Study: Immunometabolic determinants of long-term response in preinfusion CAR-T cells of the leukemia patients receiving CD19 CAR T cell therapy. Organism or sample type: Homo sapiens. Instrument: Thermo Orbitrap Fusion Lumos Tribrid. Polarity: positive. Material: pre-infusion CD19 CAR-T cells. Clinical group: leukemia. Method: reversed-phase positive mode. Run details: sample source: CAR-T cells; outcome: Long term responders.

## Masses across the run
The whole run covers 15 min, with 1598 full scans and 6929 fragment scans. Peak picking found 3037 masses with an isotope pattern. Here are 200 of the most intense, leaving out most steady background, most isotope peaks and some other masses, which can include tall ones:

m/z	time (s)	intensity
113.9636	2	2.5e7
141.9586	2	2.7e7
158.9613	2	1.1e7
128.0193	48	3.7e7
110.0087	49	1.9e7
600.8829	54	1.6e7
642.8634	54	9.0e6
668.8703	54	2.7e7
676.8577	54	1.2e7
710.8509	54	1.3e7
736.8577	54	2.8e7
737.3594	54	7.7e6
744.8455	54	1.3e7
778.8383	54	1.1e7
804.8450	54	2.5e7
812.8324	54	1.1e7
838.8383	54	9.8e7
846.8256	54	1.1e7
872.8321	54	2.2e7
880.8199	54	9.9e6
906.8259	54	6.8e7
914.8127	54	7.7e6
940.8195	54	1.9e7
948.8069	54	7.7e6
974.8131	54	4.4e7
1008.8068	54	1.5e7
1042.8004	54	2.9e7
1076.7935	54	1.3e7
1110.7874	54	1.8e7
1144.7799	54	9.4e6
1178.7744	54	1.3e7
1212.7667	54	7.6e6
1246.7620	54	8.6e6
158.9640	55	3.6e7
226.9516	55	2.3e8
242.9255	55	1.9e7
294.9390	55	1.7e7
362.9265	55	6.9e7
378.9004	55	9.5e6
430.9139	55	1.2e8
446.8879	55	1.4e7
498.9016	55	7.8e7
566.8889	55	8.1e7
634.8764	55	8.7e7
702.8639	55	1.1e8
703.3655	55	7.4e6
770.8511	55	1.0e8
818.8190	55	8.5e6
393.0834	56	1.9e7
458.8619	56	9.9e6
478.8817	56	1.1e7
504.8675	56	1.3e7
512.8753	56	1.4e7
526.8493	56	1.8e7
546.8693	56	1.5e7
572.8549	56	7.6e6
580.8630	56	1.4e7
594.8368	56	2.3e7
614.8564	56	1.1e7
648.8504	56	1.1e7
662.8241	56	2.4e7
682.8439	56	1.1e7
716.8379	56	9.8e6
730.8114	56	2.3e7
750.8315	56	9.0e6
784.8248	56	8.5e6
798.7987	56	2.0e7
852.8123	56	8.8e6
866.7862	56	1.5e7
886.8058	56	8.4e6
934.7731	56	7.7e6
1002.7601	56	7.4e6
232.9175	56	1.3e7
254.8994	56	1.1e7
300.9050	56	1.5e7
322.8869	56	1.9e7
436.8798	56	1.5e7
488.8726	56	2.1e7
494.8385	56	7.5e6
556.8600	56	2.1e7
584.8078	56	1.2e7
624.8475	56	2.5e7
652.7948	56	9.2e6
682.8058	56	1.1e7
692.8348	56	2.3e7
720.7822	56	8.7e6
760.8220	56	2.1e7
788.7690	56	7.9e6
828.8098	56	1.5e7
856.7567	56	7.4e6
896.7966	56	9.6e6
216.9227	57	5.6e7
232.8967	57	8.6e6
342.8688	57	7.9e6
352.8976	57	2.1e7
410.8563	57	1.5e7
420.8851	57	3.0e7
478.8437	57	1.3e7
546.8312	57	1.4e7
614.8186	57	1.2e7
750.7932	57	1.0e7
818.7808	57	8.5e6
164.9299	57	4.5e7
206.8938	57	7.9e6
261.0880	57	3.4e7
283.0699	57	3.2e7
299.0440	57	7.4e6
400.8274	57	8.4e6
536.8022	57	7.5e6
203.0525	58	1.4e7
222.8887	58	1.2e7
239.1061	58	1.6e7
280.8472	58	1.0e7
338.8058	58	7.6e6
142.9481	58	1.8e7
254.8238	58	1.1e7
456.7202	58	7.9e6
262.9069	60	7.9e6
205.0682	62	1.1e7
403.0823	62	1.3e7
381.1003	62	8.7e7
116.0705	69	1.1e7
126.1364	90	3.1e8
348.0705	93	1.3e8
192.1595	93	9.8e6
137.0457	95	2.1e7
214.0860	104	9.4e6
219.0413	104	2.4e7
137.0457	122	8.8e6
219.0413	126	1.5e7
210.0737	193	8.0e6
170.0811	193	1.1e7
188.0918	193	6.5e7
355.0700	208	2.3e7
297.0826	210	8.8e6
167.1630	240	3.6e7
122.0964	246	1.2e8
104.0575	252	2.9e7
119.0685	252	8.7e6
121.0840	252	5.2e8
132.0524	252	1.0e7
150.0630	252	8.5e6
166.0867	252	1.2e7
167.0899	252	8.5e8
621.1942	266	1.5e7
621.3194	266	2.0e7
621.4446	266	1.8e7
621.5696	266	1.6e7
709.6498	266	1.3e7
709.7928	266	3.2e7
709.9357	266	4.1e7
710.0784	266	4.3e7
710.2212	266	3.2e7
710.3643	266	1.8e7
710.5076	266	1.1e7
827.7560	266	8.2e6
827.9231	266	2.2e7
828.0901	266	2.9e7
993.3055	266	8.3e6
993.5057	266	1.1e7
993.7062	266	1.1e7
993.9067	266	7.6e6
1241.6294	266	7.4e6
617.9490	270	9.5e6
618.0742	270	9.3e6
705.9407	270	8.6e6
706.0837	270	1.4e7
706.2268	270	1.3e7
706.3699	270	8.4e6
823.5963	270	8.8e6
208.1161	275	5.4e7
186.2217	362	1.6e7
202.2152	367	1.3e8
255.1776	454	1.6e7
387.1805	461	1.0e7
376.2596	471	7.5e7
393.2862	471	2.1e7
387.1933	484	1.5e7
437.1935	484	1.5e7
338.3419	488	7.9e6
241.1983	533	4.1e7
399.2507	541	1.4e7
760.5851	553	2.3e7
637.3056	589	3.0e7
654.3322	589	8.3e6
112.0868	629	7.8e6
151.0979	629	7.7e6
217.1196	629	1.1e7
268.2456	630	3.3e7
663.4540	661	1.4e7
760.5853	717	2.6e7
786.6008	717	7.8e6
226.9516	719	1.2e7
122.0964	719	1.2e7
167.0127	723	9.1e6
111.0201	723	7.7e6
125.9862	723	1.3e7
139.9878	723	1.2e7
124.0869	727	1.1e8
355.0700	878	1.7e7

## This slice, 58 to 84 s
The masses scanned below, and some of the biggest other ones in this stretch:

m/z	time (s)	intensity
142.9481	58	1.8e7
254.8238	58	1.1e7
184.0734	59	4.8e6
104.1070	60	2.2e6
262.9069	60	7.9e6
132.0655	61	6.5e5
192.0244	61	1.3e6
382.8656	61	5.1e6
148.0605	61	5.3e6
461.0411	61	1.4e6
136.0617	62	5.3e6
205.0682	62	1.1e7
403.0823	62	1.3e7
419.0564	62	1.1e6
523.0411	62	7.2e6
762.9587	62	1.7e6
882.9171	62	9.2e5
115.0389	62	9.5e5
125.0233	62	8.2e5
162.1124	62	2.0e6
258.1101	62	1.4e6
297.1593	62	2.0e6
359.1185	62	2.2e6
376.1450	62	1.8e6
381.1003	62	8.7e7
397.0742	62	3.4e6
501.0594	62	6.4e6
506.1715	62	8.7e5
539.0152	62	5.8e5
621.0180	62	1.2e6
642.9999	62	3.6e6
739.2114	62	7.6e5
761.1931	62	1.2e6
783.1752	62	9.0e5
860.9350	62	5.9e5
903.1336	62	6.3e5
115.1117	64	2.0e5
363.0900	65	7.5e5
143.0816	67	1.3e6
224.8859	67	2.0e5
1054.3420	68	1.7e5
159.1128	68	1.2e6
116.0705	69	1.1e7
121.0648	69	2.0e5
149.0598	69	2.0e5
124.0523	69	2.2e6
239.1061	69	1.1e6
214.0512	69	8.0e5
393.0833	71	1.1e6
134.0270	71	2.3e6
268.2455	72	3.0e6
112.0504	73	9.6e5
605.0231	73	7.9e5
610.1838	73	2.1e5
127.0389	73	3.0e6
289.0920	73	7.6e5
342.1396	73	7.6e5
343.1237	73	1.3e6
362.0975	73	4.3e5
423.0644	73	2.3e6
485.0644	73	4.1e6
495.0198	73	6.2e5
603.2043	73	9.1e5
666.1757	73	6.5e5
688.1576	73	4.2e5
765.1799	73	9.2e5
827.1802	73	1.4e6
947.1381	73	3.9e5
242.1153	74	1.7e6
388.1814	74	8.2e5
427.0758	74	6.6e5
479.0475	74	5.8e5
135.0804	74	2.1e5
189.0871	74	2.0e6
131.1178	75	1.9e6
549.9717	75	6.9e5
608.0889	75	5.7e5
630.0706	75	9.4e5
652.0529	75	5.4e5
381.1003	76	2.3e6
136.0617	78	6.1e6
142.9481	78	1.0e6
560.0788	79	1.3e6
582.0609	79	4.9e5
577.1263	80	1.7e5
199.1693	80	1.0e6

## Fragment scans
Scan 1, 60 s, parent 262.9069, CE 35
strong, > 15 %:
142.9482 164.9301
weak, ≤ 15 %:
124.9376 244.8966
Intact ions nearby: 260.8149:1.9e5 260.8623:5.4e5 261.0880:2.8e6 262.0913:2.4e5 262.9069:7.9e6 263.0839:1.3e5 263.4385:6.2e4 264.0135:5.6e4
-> Reads as inorganic or metal-containing ion. (p = 0.80)

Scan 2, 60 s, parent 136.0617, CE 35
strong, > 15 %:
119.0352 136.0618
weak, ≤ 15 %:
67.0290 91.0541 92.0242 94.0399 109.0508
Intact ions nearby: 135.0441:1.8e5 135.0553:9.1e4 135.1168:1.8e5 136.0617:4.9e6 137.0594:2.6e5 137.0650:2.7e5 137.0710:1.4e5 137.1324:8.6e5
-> Putatively Adenine (C5H5N5, [M+H]+): Nc1ncnc2[nH]cnc12

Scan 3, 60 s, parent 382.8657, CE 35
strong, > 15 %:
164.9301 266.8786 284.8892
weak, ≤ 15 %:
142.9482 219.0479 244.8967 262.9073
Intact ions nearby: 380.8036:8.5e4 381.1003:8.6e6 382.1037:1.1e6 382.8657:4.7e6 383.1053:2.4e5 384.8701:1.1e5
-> Reads as inorganic or metal-containing ion. (p = 0.80)

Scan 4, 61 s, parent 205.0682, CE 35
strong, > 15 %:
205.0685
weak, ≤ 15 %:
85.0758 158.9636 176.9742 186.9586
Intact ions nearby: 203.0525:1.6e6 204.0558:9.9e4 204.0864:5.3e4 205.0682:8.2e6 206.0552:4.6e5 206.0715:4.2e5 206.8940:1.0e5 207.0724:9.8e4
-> Tentative composition C6H14NaO6+.

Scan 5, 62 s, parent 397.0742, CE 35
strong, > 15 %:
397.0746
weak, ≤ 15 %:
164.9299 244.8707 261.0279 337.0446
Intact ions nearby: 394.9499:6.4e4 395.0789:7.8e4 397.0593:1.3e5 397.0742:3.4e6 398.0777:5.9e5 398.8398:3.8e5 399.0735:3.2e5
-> Ion formula C12H22KO12+; adduct and structure open. Another ion of the same compound would help confirm this.

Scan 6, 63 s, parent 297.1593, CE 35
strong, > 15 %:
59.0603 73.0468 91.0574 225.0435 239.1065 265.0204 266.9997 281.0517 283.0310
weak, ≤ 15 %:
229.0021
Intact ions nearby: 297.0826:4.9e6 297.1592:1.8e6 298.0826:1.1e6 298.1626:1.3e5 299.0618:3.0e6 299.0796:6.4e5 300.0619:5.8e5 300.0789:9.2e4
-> Reads as siloxane background ion. (p = 0.95) The spectrum may be mixed.

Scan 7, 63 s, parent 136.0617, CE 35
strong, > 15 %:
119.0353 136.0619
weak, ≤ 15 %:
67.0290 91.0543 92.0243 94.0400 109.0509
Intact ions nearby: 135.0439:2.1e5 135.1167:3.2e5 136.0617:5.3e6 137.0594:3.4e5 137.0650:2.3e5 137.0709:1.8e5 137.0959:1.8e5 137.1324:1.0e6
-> Losses: H3N (ammonia) to 119.0353. Adenine, C5H5N5, [M+H]+, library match (level 2). SMILES Nc1ncnc2[nH]cnc12

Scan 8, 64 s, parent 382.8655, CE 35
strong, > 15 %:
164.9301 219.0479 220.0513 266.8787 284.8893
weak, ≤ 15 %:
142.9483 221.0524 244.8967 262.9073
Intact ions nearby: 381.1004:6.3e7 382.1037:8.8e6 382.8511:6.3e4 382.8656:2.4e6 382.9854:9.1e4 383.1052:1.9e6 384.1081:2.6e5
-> Reads as inorganic or metal-containing ion. (p = 0.80)

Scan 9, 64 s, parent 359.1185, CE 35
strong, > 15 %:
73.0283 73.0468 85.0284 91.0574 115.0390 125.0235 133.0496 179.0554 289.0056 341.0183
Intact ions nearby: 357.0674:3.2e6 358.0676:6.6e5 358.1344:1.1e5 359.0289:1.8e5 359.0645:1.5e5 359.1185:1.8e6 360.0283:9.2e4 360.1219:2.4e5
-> Comes out with scan 5, and the two masses fit one molecule, C12H22O12, as [M+K]+ there and [M+H]+ here. Lactobionic acid, O=C(O)C(O)C(O)C(OC1OC(CO)C(O)C(O)C1O)C(O)CO or a close isomer (C12H22O12, [M+H]+). (p = 0.90).
Ranked candidates for C12H22O12 [M+H]+:
Lactobionic acid, O=C(O)C(O)C(O)C(OC1OC(CO)C(O)C(O)C1O)C(O)CO: 29%
melibionic acid, O=C(O)C(O)C(O)C(O)C(O)COC1OC(CO)C(O)C(O)C1O: 4%
other: 67%

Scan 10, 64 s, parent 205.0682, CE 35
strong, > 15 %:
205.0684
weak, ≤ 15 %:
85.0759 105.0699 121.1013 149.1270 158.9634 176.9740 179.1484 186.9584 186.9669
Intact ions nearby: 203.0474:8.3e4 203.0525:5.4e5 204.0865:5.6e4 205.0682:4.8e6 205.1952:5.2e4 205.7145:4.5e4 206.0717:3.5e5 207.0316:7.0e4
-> Tentative composition C6H14NaO6+.

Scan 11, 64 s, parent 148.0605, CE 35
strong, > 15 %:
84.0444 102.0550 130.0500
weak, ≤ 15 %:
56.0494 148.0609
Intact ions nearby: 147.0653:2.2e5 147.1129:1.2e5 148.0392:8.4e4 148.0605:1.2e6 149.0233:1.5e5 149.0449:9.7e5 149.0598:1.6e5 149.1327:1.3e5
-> Level 2: glutamic acid | C5H9NO4 | [M+H]+ | NC(CCC(=O)O)C(=O)O

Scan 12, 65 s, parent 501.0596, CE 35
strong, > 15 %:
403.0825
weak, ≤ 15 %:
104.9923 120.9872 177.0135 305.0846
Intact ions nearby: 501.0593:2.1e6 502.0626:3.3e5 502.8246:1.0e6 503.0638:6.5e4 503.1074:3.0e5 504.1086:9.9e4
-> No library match. Tentative formulas, best first: C12H26N2O13PS2+ 0.17. Mass differences fit H3PO4 to 403.0825.

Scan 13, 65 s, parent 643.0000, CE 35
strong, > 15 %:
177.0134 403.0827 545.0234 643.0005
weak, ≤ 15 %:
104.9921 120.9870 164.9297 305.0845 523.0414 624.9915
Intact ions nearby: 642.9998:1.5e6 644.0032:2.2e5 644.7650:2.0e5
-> Formula C22H11F3N8O8S ([M+K]+), rings plus double bonds: 20. No structure assigned.

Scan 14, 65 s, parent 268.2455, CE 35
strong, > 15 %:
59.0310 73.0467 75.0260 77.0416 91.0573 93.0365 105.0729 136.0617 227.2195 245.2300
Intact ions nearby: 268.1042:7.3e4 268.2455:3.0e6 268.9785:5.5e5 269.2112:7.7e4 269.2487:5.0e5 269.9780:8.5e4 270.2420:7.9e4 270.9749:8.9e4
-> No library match. Formula: undetermined.

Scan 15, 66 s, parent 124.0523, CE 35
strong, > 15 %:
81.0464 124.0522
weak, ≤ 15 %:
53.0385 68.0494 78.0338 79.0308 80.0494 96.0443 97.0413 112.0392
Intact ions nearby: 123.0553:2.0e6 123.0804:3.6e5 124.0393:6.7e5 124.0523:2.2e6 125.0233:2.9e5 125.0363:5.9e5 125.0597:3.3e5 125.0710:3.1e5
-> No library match. Formula: undetermined. Mass differences fit HCN to 97.0413, HNCO to 81.0464. Small ions: 96.0443 C5H6NO+, 80.0494 C5H6N+, 78.0338 C5H4N+, 68.0494 C4H6N+, 53.0385 C4H5+.

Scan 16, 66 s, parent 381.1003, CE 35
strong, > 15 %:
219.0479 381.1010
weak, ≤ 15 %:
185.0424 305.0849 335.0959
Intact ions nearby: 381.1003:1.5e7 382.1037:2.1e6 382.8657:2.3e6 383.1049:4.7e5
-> Comes out with scan 9, and together they fit one molecule, C12H22O12, as [M+H]+ there and [M+Na]+ here. The precursor loses C6H10O5 (an anhydrohexose) to 219.0479. Lactobionic acid, C12H22O12, [M+Na]+, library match (level 2). SMILES O=C(O)C(O)C(O)C(OC1OC(CO)C(O)C(O)C1O)C(O)CO Isomers are not excluded.

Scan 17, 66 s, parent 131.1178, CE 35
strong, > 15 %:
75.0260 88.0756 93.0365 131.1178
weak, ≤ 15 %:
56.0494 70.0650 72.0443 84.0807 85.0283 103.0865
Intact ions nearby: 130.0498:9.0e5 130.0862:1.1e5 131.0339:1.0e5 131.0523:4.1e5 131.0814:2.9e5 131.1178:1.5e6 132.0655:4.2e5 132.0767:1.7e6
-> Assigned product ions: 88.0756 C4H10NO+, 70.0650 C4H8N+, 56.0494 C3H6N+. Ion formula C6H15N2O+; adduct and structure open. May be an in-source fragment.

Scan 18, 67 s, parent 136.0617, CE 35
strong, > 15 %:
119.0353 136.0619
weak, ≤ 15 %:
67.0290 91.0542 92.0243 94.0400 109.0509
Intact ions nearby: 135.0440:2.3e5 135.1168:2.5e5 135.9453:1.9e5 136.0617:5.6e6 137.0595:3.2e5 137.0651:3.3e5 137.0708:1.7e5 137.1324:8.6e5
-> Putatively Adenine (C5H5N5, [M+H]+): Nc1ncnc2[nH]cnc12

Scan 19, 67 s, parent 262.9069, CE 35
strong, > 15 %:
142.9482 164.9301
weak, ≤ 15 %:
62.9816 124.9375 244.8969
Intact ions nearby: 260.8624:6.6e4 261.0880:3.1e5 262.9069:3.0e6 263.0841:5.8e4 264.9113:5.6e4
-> Reads as inorganic or metal-containing ion. (p = 0.80)

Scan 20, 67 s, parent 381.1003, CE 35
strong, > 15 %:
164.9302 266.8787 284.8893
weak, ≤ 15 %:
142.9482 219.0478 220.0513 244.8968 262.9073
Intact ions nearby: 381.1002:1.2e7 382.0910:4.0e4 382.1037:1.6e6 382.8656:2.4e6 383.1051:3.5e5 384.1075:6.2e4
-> Appears at about the same time as scan 9, and together they fit one molecule, C12H22O12, as [M+H]+ there and [M+Na]+ here. That would make the ion C12H22NaO12+.

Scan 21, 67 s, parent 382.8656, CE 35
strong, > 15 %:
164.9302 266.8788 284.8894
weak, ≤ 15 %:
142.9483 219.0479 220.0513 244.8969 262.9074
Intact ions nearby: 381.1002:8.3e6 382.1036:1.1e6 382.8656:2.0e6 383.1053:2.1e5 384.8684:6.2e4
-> Reads as inorganic or metal-containing ion. (p = 0.80)

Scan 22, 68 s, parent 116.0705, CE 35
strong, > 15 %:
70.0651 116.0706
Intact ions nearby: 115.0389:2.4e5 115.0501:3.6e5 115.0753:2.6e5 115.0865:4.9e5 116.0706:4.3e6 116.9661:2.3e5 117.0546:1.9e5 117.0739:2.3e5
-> C5H10NO2+; most likely C5H9NO2 as [M+H]+. No structure assigned. (p = 0.72). Class: Carboxylic acids and derivatives.
Ranked candidates for C5H9NO2 [M+H]+:
Proline, O=C(O)C1CCCN1: 32%
Allylglycine, C=CCC(N)C(=O)O: 3%
other: 65%

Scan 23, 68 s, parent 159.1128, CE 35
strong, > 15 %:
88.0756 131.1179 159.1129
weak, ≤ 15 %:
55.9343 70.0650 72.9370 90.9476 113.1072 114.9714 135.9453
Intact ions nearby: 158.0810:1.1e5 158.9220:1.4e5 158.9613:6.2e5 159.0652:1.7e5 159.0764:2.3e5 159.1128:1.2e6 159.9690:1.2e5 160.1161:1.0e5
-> Peaks explained: 131.1179 C6H15N2O+, 113.1072 C6H13N2+, 88.0756 C4H10NO+, 70.0650 C4H8N+. Tentatively 4-(2-hydroxyethyl)piperazine-1-carbaldehyde, O=CN1CCN(CCO)CC1 or a related isomer (C7H14N2O2, [M+H]+). (p = 0.52) The spectrum may be mixed.
Ranked candidates for C7H14N2O2 [M+H]+:
4-(2-hydroxyethyl)piperazine-1-carbaldehyde, O=CN1CCN(CCO)CC1: 42%
2-(2-hydroxyethyl)piperazine-1-carbaldehyde, O=CN1CCNCC1CCO: 3%
other: 55%

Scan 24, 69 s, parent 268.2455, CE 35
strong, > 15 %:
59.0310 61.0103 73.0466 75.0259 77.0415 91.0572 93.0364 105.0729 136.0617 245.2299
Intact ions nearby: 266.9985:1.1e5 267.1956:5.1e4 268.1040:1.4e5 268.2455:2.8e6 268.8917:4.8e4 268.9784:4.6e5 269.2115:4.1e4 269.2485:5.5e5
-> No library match. Formula: undetermined.

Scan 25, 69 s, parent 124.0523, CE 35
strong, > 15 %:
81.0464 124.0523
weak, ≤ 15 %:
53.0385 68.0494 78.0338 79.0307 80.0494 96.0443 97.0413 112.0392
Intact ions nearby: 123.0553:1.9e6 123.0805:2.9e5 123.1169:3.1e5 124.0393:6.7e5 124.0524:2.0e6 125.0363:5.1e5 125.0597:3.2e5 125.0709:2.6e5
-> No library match. Formula: undetermined. Mass differences fit HCN to 97.0413, HNCO to 81.0464. Small ions: 96.0443 C5H6NO+, 80.0494 C5H6N+, 78.0338 C5H4N+, 68.0494 C4H6N+, 53.0385 C4H5+.

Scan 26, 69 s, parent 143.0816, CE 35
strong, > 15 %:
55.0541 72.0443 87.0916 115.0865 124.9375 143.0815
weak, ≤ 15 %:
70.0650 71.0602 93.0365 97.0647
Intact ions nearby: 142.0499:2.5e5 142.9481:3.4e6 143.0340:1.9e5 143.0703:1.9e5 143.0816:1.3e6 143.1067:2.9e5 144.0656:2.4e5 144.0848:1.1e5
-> Assigned product ions: 115.0865 C5H11N2O+, 87.0916 C4H11N2+, 72.0443 C3H6NO+, 71.0602 C3H7N2+, 70.0650 C4H8N+, 55.0541 C4H7+. Ion formula C6H11N2O2+; adduct and structure open. (p = 0.99).
Ranked candidates for C6H10N2O2 [M+H]+:
piperazine-1,4-dicarbaldehyde, O=CN1CCN(C=O)CC1: 30%
Cyclo(-Ala-Ala), CC1NC(=O)C(C)NC1=O: 6%
3-methyl-2-oxopiperazine-1-carbaldehyde, CC1NCCN(C=O)C1=O: 4%
2-oxo-2-piperazin-1-ylacetaldehyde, O=CC(=O)N1CCNCC1: 3%
1-ethylpiperazine-2,3-dione, CCN1CCNC(=O)C1=O: 3%
other: 54%

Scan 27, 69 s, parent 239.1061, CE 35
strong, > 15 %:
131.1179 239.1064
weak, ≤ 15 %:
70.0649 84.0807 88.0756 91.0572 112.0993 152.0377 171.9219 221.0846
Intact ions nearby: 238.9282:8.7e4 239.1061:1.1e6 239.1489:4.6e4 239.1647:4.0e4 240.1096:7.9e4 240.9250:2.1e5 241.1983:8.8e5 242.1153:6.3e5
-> Peaks explained: 152.0377 C4H10NO3S+, 131.1179 C6H15N2O+, 88.0756 C4H10NO+, 84.0807 C5H10N+, 70.0649 C4H8N+. [M+H]+ of C8H18N2O4S. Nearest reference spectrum 4-(2-Hydroxyethyl)-1-piperazineethanesulfonic acid, O=S(=O)(O)CCN1CCN(CCO)CC1; the fit is partial, so an isomer is as likely.

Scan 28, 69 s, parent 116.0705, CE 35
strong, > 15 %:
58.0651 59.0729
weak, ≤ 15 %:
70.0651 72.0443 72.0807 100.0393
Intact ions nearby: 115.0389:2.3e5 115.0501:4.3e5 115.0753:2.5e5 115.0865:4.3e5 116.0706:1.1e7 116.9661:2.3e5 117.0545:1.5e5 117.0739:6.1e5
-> Fragment formulas: 72.0443 C3H6NO+, 70.0651 C4H8N+, 58.0651 C3H8N+. Ion formula C5H10NO2+; adduct and structure open. (p = 1.00).
Ranked candidates for C5H10NO2 [M]+:
C[N+](C)(C)C(=O)C=O (in silico): 9%
C[N+](C)(C)C1OC1=O (in silico): 3%
other: 88%

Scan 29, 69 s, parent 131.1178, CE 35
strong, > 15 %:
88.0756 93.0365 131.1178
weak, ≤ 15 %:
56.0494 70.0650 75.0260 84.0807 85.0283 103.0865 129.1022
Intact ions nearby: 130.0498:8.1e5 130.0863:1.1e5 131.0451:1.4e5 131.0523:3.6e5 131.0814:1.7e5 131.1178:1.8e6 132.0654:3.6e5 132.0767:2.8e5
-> Ion formula C6H15N2O+; adduct and structure open. May be an in-source fragment.

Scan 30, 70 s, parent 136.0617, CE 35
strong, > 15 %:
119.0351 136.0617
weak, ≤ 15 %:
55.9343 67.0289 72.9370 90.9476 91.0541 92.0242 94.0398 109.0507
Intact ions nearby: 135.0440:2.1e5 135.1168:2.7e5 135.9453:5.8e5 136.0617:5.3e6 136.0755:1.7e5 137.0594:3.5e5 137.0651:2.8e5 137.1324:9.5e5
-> Neutral losses: H3N (ammonia) to 119.0351, CHN (hydrogen cyanide) to 109.0507. Neutral formula C5H5N5 ([M+H]+); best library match Adenine, SMILES c12ncnc(N)c1nc[nH]2.

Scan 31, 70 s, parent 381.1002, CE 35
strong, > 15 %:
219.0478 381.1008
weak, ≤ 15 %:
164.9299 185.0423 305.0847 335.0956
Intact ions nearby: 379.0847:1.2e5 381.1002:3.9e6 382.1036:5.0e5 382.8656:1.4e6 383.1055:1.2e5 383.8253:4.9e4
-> Elutes with scan 9, and together they fit one molecule, C12H22O12, as [M+H]+ there and [M+Na]+ here. Fragments: 219.0478 C6H12NaO7+, 185.0423 C6H10NaO5+. Likely Lactobionic acid, O=C(O)C(O)C(O)C(OC1OC(CO)C(O)C(O)C1O)C(O)CO or a close isomer (C12H22O12, [M+Na]+). (p = 0.84).
Ranked candidates for C12H22O12 [M+Na]+:
Lactobionic acid, O=C(O)C(O)C(O)C(OC1OC(CO)C(O)C(O)C1O)C(O)CO: 44%
melibionic acid, O=C(O)C(O)C(O)C(O)C(O)COC1OC(CO)C(O)C(O)C1O: 5%
other: 51%

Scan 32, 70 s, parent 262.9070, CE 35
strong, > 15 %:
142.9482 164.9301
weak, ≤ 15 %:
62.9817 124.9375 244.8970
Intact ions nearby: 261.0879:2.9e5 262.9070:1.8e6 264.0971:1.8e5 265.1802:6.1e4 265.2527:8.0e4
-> Reads as inorganic or metal-containing ion. (p = 0.80)

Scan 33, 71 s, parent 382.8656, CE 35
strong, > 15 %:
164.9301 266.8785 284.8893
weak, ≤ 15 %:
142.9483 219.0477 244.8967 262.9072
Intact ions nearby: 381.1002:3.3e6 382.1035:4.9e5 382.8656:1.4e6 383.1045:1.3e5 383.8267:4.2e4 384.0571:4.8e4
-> Reads as inorganic or metal-containing ion. (p = 0.80)

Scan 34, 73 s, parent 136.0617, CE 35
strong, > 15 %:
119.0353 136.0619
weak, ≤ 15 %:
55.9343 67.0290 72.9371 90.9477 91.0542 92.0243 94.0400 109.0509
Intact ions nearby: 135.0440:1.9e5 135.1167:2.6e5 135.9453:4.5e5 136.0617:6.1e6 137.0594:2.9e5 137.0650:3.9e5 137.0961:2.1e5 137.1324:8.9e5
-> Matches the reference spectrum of Adenine. Formula C5H5N5, ion [M+H]+, structure Nc1ncnc2[nH]cnc12.

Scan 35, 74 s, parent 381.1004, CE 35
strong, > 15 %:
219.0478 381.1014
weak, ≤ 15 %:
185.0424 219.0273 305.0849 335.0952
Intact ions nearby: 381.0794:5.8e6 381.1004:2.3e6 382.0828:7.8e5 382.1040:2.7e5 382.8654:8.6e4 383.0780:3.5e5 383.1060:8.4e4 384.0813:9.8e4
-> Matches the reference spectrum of Lactobionic acid. Formula C12H22O12, ion [M+Na]+, structure O=C(O)C(O)C(O)C(OC1OC(CO)C(O)C(O)C1O)C(O)CO. No standard was run, so an isomer is possible.

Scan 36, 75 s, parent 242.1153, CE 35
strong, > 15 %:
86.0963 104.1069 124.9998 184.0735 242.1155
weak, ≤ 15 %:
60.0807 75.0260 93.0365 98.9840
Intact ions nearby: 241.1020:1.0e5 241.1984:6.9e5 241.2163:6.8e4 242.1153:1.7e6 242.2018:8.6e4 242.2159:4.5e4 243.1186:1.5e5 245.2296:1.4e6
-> Ion formula C8H21NO5P+; adduct and structure open. (p = 0.95).
Ranked candidates:
C[N+](C)(C)CCOP(=O)(O)OCCCO as [M+H]+: 17%
CC(O)COP(=O)([O-])OCC[N+](C)(C)C as [M+H]+ (in silico): 10%
CC(CO)OP(=O)([O-])OCC[N+](C)(C)C as [M+H]+ (in silico): 5%
other: 68%

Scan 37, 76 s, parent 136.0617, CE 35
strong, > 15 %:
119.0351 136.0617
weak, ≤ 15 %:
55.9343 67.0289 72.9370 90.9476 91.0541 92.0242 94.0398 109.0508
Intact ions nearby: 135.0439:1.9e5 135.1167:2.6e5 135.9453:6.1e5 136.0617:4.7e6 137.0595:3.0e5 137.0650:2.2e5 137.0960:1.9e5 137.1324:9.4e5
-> Level 2: Adenine | C5H5N5 | [M+H]+ | Nc1ncnc2[nH]cnc12

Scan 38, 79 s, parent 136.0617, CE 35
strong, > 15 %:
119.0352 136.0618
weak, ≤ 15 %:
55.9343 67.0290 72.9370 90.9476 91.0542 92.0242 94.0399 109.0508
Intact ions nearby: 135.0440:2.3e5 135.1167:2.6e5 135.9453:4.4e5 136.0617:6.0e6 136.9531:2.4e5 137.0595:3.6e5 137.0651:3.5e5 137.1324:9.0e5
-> Level 2: Adenine | C5H5N5 | [M+H]+ | Nc1ncnc2[nH]cnc12

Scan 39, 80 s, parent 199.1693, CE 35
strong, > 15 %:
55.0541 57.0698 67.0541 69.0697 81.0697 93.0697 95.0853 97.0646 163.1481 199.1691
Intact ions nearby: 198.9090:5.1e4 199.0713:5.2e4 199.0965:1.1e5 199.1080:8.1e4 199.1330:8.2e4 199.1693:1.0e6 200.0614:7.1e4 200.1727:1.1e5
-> Assigned product ions: 81.0697 C6H9+, 55.0541 C4H7+. Ion formula C12H23O2+; adduct and structure open. (p = 1.00)

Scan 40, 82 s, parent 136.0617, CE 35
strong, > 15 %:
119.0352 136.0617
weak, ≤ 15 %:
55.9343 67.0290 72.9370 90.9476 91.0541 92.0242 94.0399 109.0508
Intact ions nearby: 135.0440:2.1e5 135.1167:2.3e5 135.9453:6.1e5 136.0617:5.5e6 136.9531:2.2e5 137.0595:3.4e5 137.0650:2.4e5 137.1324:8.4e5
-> Neutral formula C5H5N5 ([M+H]+); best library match Adenine, SMILES Nc1ncnc2[nH]cnc12.

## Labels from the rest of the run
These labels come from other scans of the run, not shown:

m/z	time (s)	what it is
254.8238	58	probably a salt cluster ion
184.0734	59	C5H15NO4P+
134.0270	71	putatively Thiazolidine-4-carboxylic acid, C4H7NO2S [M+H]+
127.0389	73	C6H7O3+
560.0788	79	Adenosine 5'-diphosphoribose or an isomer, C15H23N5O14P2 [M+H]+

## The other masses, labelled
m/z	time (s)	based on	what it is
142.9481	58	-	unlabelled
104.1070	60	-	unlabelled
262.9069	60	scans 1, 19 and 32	probably an inorganic or metal-containing ion
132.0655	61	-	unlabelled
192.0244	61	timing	probably [M+2Na-H]+ of the molecule that gives 148.0605 (putatively glutamic acid)
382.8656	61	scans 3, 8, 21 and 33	probably an inorganic or metal-containing ion
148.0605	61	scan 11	putatively glutamic acid, C5H9NO4 [M+H]+
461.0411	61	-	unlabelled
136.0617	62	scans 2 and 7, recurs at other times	putatively Adenine, C5H5N5 [M+H]+ (perhaps background, or a peak's tail)
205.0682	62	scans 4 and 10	tentatively C6H14NaO6+
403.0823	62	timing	probably [M+2Na-H]+ of the molecule that gives 381.1003 (putatively Lactobionic acid or an isomer)
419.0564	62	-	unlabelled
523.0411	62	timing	probably an in-source fragment of the molecule that gives 642.9999 (C22H11F3N8O8S)
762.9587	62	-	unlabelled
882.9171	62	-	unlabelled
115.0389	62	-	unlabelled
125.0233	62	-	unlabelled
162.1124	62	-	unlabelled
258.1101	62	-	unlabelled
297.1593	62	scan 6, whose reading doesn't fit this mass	unlabelled
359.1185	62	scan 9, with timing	probably [M+H]+ of the molecule that gives 381.1003 (putatively Lactobionic acid or an isomer)
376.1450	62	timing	probably [M+NH4]+ of the molecule that gives 381.1003 (putatively Lactobionic acid or an isomer)
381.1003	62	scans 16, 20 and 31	putatively Lactobionic acid or an isomer, C12H22O12 [M+Na]+
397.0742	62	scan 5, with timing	probably [M+K]+ of the molecule that gives 381.1003 (putatively Lactobionic acid or an isomer)
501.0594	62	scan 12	unlabelled
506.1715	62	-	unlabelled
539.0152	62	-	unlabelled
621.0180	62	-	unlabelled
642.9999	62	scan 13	probably C22H11F3N8O8S [M+K]+
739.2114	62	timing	probably [2M+Na]+ of the molecule that gives 381.1003 (putatively Lactobionic acid or an isomer)
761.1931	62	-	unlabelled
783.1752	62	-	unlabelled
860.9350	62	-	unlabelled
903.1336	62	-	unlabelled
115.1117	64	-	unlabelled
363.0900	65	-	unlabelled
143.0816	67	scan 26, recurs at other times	C6H11N2O2+ (perhaps background, or a peak's tail)
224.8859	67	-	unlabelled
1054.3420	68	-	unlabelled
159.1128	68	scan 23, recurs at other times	tentatively 4-(2-hydroxyethyl)piperazine-1-carbaldehyde or an isomer, C7H14N2O2 [M+H]+ (the spectrum may be mixed), usually a lab contaminant (perhaps background, or a peak's tail)
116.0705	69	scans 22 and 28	probably C5H9NO2 [M+H]+
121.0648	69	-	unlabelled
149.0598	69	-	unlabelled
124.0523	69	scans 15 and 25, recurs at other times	unlabelled (perhaps background, or a peak's tail)
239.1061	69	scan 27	tentatively 4-(2-Hydroxyethyl)-1-piperazineethanesulfonic acid or an isomer, C8H18N2O4S [M+H]+, usually a lab contaminant
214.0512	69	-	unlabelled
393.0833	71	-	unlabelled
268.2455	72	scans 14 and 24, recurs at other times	unlabelled (perhaps background, or a peak's tail)
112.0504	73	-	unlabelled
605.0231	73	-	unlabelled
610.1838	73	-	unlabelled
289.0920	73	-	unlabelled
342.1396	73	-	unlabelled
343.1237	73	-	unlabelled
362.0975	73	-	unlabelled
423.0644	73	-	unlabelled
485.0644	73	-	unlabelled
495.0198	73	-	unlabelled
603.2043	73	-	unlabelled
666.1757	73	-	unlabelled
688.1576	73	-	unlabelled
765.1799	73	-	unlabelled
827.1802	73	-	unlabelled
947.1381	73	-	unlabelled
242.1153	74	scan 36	C8H21NO5P+
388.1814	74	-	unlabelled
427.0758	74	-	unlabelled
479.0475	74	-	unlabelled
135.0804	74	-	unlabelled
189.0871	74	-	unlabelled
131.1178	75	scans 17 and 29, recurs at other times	probably C6H15N2O+ (perhaps background, or a peak's tail)
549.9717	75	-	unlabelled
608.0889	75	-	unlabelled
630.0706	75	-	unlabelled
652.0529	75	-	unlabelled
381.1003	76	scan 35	putatively Lactobionic acid or an isomer, C12H22O12 [M+Na]+
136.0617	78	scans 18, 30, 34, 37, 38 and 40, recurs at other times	putatively Adenine, C5H5N5 [M+H]+ (perhaps background, or a peak's tail)
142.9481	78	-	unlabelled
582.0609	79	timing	probably [M+Na]+ of the molecule that gives 560.0788 (Adenosine 5'-diphosphoribose or an isomer)
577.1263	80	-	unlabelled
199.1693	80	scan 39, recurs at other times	C12H23O2+ (perhaps background, or a peak's tail)

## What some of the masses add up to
- At 61 s, 2 masses probably come from one molecule, putatively glutamic acid (C5H9NO4): 148.0605 [M+H]+ and 192.0244 [M+2Na-H]+.
- At 62 s, 6 masses probably come from one molecule, putatively Lactobionic acid or an isomer (C12H22O12): 381.1003 [M+Na]+, 359.1185 [M+H]+, 376.1450 [M+NH4]+, 397.0742 [M+K]+, 403.0823 [M+2Na-H]+ and 739.2114 [2M+Na]+.
- At 62 s, 2 masses probably come from one molecule, C22H11F3N8O8S: 642.9999 [M+K]+ and 523.0411 fragment.
- At 79 s, 2 masses probably come from one molecule, Adenosine 5'-diphosphoribose or an isomer (C15H23N5O14P2): 560.0788 [M+H]+ and 582.0609 [M+Na]+.